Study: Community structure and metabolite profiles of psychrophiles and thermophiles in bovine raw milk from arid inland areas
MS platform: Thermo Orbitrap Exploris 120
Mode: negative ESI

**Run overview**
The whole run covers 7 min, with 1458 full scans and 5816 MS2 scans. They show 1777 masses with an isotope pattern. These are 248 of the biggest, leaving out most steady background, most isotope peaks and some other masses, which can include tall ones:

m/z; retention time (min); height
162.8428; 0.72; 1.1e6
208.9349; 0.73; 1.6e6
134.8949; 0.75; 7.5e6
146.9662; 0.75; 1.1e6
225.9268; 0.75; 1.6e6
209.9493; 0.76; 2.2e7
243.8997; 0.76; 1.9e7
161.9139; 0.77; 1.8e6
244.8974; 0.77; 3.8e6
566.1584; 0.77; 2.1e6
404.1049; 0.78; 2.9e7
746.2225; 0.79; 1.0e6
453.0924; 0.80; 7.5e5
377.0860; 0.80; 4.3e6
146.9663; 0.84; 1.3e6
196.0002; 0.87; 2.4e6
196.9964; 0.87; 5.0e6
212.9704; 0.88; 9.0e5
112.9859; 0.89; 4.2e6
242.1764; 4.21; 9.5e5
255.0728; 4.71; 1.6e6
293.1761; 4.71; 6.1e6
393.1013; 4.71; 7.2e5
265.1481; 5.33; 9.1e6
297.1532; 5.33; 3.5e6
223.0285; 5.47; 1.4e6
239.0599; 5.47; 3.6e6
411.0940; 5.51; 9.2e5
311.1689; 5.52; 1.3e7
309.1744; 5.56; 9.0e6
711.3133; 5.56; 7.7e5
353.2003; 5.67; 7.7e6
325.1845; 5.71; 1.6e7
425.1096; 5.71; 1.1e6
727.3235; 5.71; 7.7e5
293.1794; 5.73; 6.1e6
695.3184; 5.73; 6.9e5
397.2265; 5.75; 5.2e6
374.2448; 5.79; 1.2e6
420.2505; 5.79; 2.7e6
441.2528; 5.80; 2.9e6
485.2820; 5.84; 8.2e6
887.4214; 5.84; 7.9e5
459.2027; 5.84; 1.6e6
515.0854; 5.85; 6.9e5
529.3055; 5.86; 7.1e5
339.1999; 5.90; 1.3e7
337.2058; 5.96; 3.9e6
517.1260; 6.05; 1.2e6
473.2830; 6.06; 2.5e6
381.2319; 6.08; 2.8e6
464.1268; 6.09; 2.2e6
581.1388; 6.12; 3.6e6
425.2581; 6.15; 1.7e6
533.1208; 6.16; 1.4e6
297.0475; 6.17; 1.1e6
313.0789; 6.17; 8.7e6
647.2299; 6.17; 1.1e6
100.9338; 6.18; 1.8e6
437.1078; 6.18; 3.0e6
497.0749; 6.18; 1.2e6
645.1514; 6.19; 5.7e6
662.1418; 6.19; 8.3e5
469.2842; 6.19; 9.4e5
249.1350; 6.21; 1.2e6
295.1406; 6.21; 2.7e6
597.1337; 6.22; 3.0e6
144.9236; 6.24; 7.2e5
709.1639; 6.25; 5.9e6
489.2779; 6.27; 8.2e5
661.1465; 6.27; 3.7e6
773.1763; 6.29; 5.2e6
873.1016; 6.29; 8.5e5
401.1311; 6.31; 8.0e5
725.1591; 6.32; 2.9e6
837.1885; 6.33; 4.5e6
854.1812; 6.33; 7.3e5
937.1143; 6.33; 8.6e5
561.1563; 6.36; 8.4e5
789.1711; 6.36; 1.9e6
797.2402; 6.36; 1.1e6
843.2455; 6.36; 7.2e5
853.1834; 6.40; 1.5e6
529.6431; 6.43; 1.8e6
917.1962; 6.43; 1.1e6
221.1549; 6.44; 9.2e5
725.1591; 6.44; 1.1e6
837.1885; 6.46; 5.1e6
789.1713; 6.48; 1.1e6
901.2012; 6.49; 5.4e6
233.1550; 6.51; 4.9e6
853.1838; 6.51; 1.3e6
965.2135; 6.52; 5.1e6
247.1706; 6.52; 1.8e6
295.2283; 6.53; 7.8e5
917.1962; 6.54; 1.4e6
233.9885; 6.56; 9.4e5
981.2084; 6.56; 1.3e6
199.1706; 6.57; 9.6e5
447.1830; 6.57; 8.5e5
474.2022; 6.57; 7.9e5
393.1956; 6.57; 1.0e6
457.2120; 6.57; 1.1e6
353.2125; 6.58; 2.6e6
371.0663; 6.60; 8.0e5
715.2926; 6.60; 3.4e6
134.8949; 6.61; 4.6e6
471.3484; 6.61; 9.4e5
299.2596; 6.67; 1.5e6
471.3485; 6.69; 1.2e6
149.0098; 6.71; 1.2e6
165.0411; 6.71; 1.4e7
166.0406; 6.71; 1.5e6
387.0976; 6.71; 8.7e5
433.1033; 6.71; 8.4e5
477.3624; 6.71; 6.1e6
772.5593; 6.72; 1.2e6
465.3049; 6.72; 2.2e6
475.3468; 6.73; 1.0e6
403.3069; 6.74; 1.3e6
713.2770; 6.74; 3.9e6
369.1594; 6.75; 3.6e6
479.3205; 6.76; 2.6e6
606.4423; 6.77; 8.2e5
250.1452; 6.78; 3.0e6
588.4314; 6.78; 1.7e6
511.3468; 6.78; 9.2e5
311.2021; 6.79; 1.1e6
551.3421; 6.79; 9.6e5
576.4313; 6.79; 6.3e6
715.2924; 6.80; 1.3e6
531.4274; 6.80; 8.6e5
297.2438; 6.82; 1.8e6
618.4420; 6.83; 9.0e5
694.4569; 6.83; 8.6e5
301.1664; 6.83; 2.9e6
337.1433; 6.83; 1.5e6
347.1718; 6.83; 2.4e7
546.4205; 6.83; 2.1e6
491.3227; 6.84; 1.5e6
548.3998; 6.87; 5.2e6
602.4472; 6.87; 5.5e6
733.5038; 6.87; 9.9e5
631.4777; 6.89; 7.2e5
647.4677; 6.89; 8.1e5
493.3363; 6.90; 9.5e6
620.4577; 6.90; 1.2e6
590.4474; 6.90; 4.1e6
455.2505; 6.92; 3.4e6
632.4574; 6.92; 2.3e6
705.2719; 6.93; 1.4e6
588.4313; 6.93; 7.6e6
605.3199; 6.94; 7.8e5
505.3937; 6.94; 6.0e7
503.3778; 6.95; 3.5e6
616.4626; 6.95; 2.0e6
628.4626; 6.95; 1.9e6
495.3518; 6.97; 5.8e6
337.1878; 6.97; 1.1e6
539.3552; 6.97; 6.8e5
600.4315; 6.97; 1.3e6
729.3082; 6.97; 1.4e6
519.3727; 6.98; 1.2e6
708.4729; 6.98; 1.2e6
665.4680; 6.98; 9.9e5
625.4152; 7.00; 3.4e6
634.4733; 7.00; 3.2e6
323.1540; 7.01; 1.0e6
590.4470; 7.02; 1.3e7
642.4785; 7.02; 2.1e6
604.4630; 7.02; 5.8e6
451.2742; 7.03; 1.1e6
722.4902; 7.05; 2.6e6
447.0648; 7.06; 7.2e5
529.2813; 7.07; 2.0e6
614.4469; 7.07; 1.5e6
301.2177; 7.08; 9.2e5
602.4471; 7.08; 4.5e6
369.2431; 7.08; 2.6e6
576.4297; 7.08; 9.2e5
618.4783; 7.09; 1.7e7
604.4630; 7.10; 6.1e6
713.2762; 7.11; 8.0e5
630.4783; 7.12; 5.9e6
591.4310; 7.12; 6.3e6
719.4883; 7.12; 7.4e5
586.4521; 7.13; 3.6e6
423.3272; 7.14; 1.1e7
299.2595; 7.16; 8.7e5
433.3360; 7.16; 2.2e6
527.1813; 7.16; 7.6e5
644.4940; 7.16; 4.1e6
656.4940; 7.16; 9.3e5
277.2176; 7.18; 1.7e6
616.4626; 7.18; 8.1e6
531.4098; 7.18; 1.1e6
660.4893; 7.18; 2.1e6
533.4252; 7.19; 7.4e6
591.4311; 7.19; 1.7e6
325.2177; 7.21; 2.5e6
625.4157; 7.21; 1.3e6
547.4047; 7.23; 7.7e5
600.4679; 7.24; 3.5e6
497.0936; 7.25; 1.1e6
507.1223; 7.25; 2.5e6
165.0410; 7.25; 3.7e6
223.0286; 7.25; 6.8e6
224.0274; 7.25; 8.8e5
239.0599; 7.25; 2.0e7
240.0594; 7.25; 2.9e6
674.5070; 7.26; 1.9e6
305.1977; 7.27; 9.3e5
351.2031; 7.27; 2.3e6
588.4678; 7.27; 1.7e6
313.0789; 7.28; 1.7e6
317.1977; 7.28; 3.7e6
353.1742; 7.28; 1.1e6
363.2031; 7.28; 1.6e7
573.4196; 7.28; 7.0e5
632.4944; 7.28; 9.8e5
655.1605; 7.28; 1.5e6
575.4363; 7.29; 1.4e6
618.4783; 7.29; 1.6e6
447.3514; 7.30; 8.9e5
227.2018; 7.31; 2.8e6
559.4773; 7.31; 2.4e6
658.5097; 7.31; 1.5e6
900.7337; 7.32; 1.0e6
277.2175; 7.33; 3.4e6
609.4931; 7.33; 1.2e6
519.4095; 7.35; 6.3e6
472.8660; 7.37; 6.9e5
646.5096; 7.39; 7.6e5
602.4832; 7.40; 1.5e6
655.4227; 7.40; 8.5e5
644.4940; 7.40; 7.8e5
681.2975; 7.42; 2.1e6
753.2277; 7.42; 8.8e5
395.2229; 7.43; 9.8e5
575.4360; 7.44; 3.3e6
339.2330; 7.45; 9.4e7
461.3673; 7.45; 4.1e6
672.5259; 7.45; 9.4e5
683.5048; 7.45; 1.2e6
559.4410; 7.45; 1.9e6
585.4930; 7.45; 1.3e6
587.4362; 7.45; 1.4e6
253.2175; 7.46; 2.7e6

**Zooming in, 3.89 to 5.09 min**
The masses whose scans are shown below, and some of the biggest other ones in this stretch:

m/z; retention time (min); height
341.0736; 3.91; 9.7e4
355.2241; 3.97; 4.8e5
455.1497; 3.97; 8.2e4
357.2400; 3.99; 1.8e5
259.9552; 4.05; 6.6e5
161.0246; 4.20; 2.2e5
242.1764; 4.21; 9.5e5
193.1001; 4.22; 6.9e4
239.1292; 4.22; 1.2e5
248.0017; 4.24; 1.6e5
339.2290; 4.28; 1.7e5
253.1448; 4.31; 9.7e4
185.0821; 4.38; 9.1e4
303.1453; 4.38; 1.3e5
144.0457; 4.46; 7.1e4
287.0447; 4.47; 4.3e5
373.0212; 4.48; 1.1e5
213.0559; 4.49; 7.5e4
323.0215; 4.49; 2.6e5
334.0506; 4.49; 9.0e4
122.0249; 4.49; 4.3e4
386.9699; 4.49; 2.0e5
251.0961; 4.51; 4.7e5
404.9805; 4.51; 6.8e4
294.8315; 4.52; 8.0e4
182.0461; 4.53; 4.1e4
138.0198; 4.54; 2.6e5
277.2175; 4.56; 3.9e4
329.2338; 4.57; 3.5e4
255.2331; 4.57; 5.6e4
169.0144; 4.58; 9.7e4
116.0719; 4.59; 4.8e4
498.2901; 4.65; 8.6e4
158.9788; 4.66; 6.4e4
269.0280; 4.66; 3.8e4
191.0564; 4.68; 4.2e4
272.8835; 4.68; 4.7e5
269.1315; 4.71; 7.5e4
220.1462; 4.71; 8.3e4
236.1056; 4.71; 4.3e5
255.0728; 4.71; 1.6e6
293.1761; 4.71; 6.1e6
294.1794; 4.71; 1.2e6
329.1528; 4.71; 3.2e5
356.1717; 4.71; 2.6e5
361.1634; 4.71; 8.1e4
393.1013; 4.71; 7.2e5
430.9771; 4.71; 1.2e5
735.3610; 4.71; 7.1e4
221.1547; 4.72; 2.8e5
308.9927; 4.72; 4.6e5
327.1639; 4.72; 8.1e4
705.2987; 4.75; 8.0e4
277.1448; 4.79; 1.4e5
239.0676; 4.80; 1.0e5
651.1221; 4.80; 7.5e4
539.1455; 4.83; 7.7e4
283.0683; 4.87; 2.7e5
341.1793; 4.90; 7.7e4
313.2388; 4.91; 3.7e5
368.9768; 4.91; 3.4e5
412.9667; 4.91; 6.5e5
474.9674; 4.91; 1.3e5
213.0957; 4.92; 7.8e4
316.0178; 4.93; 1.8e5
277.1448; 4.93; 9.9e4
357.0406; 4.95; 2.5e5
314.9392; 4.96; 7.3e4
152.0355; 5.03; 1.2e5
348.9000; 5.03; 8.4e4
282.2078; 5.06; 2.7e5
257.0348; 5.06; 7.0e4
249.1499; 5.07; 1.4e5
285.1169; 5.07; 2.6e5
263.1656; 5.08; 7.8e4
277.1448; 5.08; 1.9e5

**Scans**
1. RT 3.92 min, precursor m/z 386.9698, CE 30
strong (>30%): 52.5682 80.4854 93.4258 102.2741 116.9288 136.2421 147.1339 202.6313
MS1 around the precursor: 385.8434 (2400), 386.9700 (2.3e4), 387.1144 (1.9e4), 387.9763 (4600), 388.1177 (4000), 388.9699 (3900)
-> Likely inorganic or metal-containing ion. This scan alone may not settle the call. Estimated probability 0.78.

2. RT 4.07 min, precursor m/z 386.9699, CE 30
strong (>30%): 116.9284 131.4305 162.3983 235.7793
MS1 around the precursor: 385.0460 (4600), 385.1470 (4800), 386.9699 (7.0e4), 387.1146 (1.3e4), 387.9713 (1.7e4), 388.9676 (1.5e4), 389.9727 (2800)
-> Likely inorganic or metal-containing ion. This scan alone may not settle the call. Estimated probability 0.78.

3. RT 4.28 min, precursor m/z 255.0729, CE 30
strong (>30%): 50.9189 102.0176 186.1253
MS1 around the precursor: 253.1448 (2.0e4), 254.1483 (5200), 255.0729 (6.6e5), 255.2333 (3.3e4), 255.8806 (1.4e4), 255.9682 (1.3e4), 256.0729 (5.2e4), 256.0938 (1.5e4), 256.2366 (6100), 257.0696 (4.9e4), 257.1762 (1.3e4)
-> Best ion formula, uncertain: C8H15O9-. This ion alone may not settle the call.

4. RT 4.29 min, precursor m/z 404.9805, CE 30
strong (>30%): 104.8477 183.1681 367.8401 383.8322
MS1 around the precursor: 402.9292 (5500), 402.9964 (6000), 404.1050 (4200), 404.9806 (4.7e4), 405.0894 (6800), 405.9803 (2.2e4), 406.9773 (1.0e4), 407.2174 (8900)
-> Likely inorganic or metal-containing ion. Estimated probability 0.65.

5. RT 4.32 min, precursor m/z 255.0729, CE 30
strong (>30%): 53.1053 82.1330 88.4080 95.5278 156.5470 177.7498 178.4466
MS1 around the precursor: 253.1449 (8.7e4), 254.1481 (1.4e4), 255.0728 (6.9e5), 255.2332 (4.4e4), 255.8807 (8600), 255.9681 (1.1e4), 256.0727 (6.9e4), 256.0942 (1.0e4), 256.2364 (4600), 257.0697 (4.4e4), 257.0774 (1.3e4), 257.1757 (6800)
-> Best ion formula, uncertain: C8H15O9-. This ion alone may not settle the call. Much of the strong signal is not assigned to this ion.

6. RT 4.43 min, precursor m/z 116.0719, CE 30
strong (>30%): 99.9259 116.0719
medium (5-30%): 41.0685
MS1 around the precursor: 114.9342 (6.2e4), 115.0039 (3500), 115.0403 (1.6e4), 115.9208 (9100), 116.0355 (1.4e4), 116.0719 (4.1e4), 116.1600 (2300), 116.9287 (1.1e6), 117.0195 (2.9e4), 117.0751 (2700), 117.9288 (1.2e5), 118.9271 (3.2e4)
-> Composition C5H10NO2-; not identified further. This scan alone may not settle the call.

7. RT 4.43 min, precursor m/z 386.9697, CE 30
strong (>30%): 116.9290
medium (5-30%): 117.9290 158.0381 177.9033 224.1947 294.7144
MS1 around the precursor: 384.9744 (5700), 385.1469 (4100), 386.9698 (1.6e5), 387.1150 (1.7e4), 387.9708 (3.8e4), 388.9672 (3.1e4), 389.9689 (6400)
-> Likely inorganic or metal-containing ion. Estimated probability 0.65.

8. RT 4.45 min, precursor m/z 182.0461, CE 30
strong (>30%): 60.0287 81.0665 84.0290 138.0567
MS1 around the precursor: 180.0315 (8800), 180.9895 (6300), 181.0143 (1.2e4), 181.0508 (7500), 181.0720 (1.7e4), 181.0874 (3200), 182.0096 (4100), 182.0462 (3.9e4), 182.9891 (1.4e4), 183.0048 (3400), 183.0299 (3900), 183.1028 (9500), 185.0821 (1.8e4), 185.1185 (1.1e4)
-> Composition C8H8NO4-; not identified further.

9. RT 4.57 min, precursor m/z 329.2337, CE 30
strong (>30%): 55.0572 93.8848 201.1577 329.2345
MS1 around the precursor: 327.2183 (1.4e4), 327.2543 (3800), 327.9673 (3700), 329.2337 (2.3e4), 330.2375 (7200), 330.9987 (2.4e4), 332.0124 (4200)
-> Best ion formula, uncertain: C18H33O5-. Much of the strong signal is not assigned to this ion.

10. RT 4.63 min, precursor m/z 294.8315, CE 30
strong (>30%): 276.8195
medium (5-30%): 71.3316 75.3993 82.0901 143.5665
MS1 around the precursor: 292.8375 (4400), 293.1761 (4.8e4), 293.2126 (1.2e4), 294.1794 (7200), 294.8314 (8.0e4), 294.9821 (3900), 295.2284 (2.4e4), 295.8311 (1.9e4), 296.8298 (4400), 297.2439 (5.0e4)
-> Likely inorganic or metal-containing ion. This scan alone may not settle the call. Estimated probability 0.78.

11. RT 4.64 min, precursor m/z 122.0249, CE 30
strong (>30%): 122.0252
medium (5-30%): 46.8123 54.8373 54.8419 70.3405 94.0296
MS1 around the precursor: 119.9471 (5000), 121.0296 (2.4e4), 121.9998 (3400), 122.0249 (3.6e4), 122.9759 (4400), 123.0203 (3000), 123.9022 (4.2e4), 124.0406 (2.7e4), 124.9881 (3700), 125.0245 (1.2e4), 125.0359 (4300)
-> Composition C6H4NO2-; not identified further. This scan alone may not settle the call.

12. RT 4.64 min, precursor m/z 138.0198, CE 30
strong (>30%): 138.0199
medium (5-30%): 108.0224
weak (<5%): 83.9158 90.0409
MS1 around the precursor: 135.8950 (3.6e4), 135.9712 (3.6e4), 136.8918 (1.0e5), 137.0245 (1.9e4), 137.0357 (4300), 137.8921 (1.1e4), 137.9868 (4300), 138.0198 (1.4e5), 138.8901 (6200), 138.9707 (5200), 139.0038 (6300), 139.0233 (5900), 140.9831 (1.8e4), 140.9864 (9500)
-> C6H4NO3-; most likely C6H5NO3 as [M-H]-. No structure assigned.

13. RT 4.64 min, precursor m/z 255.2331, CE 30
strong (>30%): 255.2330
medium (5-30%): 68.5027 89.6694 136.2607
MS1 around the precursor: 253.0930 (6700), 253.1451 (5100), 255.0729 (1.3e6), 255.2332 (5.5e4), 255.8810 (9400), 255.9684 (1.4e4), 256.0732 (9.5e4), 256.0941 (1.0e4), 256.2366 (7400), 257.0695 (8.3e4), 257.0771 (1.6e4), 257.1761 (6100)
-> Best ion formula, uncertain: C16H31O2-. This scan alone may not settle the call. The spectrum may be mixed.

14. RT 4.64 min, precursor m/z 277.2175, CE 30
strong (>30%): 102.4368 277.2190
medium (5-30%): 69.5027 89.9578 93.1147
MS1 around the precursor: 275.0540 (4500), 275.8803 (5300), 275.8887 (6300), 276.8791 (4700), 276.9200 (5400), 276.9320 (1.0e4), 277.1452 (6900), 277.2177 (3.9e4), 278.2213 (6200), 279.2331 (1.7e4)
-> Best ion formula, uncertain: C18H29O2-. This scan alone may not settle the call. Much of the strong signal is not assigned to this ion.

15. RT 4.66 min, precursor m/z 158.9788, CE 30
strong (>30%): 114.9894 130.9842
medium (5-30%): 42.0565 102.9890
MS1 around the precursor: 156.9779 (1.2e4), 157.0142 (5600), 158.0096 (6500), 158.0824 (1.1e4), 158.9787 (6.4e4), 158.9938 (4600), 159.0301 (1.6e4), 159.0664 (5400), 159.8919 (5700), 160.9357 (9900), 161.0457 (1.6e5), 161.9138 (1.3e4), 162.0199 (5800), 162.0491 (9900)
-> Reads as magnesium adduct ion (MgC3H3O6-). Estimated probability 0.86.

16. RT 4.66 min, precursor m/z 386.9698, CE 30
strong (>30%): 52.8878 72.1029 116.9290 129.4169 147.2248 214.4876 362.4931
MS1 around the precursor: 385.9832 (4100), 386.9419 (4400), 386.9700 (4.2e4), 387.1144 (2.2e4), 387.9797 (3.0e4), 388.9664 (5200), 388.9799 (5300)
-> Likely inorganic or metal-containing ion. This scan alone may not settle the call. Estimated probability 0.78.

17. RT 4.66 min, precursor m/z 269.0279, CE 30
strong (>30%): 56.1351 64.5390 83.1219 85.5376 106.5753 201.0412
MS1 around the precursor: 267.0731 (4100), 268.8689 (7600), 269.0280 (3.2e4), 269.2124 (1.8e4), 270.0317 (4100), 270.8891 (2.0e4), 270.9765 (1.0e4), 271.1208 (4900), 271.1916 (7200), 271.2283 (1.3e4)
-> Best ion formula, uncertain: C9H10NaO8-. This ion alone may not settle the call. Much of the strong signal is not assigned to this ion.

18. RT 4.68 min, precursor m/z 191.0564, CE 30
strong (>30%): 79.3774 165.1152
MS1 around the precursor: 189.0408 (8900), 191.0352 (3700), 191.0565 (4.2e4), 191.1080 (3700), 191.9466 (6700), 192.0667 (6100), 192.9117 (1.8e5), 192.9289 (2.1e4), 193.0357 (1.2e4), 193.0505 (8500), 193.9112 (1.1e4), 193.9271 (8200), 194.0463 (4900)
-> Composition C7H11O6-; not identified further. This scan alone may not settle the call. Much of the strong signal is not assigned to this ion.

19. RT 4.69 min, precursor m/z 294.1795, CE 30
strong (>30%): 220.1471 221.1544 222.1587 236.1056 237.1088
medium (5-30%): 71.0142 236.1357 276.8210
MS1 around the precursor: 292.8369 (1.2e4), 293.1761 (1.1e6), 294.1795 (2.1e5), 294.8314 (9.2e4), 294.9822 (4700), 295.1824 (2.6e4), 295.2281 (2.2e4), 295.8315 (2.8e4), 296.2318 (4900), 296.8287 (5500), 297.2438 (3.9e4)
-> Tentatively CC(C)(C)C1=CC(O)(CCC(=O)O)C=C(C(C)(C)C)C1=O (C17H26O4, [M-H]-). The selected precursor is its M+1 isotope peak. Estimated probability 0.64.

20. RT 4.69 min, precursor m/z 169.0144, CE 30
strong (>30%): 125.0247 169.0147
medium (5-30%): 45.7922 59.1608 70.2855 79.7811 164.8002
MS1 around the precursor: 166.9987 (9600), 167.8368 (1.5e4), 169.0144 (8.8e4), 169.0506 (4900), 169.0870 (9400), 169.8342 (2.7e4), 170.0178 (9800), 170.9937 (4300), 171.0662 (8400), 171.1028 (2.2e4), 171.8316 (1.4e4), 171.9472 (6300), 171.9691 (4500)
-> C7H5O5-; most likely C7H6O5 as [M-H]-. No structure assigned. This scan alone may not settle the call. Estimated probability 0.88.
Fragment ions:
  169.0147 C7H5O5- (precursor)
  125.0247 C6H5O3- (CO2 lost)

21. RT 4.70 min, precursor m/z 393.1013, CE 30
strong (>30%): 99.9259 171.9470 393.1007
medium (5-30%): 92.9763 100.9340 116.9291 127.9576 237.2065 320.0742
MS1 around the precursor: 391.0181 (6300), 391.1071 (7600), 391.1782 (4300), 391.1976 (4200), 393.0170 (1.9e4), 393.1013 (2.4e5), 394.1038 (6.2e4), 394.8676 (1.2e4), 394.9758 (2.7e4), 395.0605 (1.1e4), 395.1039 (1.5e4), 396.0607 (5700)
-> Likely metal adduct ion. Estimated probability 0.57.

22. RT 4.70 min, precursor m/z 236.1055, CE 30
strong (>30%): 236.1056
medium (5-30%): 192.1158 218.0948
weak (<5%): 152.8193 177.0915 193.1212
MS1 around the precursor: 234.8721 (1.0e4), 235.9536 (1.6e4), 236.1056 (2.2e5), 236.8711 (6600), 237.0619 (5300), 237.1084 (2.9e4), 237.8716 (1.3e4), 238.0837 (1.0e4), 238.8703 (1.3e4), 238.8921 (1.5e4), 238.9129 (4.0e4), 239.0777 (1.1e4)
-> Mass differences fit H2O to 218.0948, CO2 to 192.1158.

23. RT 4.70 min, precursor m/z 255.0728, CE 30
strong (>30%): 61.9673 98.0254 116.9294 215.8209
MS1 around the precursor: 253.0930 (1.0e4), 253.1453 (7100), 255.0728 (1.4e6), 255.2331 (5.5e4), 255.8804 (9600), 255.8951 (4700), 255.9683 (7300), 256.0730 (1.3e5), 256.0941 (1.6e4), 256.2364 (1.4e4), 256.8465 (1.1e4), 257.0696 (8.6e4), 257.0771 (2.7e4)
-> Best ion formula, uncertain: C8H15O9-. This ion alone may not settle the call.

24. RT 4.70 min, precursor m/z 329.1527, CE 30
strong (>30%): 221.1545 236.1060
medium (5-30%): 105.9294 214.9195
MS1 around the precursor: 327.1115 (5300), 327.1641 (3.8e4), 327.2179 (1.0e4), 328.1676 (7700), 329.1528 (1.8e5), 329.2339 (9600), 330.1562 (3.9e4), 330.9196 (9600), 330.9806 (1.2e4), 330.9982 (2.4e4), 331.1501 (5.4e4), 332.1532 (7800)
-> Best ion formula, uncertain: C17H26ClO4-.

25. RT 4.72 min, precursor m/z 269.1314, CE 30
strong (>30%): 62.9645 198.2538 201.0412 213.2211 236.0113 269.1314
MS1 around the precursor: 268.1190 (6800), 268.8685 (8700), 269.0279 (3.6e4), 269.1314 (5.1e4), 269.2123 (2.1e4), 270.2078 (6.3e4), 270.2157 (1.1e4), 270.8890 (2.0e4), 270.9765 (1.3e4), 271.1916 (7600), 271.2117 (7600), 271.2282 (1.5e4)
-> Best ion formula, uncertain: C14H22O3P-. This scan alone may not settle the call. The spectrum may be mixed.

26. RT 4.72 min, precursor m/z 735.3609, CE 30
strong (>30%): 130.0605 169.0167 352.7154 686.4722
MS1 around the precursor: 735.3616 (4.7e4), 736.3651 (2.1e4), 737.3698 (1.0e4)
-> Best ion formula, uncertain: C38H55O14-. This scan alone may not settle the call. Much of the strong signal is not assigned to this ion.

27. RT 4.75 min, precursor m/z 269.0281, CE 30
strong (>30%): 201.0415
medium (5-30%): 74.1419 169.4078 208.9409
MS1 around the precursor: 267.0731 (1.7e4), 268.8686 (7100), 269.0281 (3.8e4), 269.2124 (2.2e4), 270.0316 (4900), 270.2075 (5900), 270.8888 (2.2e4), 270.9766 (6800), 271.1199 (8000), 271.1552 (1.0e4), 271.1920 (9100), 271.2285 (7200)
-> Best ion formula, uncertain: C9H10NaO8-. This ion alone may not settle the call. Estimated probability 0.79.
Fragment ions:
  201.0415 C8H9O6- (CHNaO2 lost)

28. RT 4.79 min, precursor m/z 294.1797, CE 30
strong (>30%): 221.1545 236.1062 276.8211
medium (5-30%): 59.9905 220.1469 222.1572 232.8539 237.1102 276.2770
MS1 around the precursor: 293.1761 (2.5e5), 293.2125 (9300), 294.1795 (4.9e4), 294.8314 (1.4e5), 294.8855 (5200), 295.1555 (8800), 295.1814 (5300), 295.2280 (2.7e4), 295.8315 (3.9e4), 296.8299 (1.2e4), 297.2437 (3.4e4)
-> Composition C17H25O4-; not identified further. The selected precursor is its M+1 isotope peak. The spectrum may be mixed.

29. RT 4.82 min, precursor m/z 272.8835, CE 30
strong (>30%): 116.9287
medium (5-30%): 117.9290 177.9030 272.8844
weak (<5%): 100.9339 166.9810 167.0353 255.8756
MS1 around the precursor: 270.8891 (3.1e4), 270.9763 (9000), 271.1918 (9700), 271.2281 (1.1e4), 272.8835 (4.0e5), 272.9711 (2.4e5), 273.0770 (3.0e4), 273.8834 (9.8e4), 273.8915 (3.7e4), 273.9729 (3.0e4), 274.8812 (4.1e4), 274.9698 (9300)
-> Likely inorganic or metal-containing ion. Estimated probability 0.80.

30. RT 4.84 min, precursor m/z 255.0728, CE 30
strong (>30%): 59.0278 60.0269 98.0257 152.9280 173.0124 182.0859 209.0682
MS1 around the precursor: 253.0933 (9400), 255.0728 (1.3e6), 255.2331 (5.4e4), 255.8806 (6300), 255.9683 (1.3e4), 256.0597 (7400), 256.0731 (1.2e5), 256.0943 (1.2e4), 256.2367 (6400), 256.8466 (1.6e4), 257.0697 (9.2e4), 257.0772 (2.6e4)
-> Best ion formula, uncertain: C8H15O9-. This ion alone may not settle the call.

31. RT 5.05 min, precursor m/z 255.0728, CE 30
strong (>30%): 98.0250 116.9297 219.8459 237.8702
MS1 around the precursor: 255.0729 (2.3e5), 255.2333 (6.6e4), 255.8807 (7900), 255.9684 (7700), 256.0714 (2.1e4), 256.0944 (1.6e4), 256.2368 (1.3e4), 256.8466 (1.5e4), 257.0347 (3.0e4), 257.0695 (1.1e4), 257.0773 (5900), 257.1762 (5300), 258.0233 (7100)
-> Best ion formula, uncertain: C8H15O9-. This ion alone may not settle the call.

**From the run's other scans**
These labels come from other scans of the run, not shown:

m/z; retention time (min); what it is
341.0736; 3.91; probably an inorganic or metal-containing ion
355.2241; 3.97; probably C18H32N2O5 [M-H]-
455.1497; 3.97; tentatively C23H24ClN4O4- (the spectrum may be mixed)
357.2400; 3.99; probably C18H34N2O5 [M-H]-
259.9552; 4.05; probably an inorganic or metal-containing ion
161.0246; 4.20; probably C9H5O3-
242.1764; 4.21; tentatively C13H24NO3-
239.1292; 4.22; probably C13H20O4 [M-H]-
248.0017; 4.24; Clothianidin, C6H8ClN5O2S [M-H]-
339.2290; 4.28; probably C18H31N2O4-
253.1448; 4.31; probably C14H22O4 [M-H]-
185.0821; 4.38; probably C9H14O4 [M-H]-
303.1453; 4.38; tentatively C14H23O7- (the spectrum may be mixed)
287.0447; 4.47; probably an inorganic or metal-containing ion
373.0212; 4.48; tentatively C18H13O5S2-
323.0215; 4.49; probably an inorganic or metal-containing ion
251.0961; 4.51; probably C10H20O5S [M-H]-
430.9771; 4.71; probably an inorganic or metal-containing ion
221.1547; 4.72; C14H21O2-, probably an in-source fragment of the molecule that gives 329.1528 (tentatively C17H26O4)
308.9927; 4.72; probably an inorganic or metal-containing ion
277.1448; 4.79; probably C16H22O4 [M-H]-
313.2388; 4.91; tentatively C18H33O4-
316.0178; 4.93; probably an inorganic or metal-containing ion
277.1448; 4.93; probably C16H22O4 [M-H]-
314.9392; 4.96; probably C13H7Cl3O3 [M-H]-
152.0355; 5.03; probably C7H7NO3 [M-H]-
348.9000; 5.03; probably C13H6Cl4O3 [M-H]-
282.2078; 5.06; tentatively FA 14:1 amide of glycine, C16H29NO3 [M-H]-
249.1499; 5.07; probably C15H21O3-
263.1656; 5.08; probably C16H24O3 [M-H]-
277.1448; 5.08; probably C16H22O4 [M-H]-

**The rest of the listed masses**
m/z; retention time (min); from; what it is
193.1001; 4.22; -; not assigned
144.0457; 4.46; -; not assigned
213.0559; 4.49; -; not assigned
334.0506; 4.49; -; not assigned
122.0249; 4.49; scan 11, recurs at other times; probably C6H4NO2- (perhaps background, or a peak's tail)
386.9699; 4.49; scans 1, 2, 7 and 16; probably an inorganic or metal-containing ion
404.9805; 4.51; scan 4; probably an inorganic or metal-containing ion
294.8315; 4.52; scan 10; probably an inorganic or metal-containing ion
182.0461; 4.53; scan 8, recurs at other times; probably C8H8NO4- (perhaps background, or a peak's tail)
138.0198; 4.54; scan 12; probably C6H5NO3 [M-H]-
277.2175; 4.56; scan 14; tentatively C18H29O2- (the spectrum may be mixed)
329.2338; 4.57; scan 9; tentatively C18H33O5- (the spectrum may be mixed)
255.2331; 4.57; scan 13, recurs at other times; tentatively C16H31O2- (the spectrum may be mixed) (perhaps background, or a peak's tail)
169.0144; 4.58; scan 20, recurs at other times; probably C7H6O5 [M-H]- (perhaps background, or a peak's tail)
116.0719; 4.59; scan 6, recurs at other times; probably C5H10NO2- (perhaps background, or a peak's tail)
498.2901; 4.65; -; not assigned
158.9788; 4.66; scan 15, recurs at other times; probably a magnesium adduct ion (perhaps background, or a peak's tail)
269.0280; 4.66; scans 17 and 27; tentatively C9H10NaO8- (the spectrum may be mixed)
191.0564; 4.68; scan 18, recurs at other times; probably C7H11O6- (the spectrum may be mixed) (perhaps background, or a peak's tail)
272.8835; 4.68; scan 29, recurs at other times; probably an inorganic or metal-containing ion (perhaps background, or a peak's tail)
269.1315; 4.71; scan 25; tentatively C14H22O3P- (the spectrum may be mixed)
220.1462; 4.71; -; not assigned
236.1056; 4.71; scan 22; not assigned
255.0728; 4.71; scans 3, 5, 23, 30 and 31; tentatively C8H15O9-
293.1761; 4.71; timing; probably [M-H]- of the molecule that gives 329.1528 (tentatively C17H26O4)
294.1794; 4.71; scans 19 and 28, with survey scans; probably an isotope peak of 293.1761
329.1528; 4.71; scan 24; tentatively C17H26ClO4-, which with 293.1761, 356.1717, 361.1634 and 221.1547 fits [M+Cl]- of C17H26O4
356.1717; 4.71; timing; probably [M+NO3]- of the molecule that gives 329.1528 (tentatively C17H26O4)
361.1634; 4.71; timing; probably [M-H+HCOONa]- of the molecule that gives 329.1528 (tentatively C17H26O4)
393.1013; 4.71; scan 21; probably a metal adduct ion
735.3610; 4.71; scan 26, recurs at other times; tentatively C38H55O14- (the spectrum may be mixed) (perhaps background, or a peak's tail)
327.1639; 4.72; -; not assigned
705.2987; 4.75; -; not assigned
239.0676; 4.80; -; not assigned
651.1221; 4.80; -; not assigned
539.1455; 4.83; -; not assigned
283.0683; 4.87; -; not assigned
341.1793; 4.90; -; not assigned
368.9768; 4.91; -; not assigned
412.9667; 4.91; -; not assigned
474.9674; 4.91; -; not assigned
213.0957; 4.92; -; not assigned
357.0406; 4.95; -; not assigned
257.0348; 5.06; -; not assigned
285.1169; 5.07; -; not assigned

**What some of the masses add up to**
- At 4.71 min, 5 masses probably come from one molecule, C17H26O4: 329.1528 [M+Cl]-, 293.1761 [M-H]-, 356.1717 [M+NO3]-, 361.1634 [M-H+HCOONa]- and 221.1547 fragment.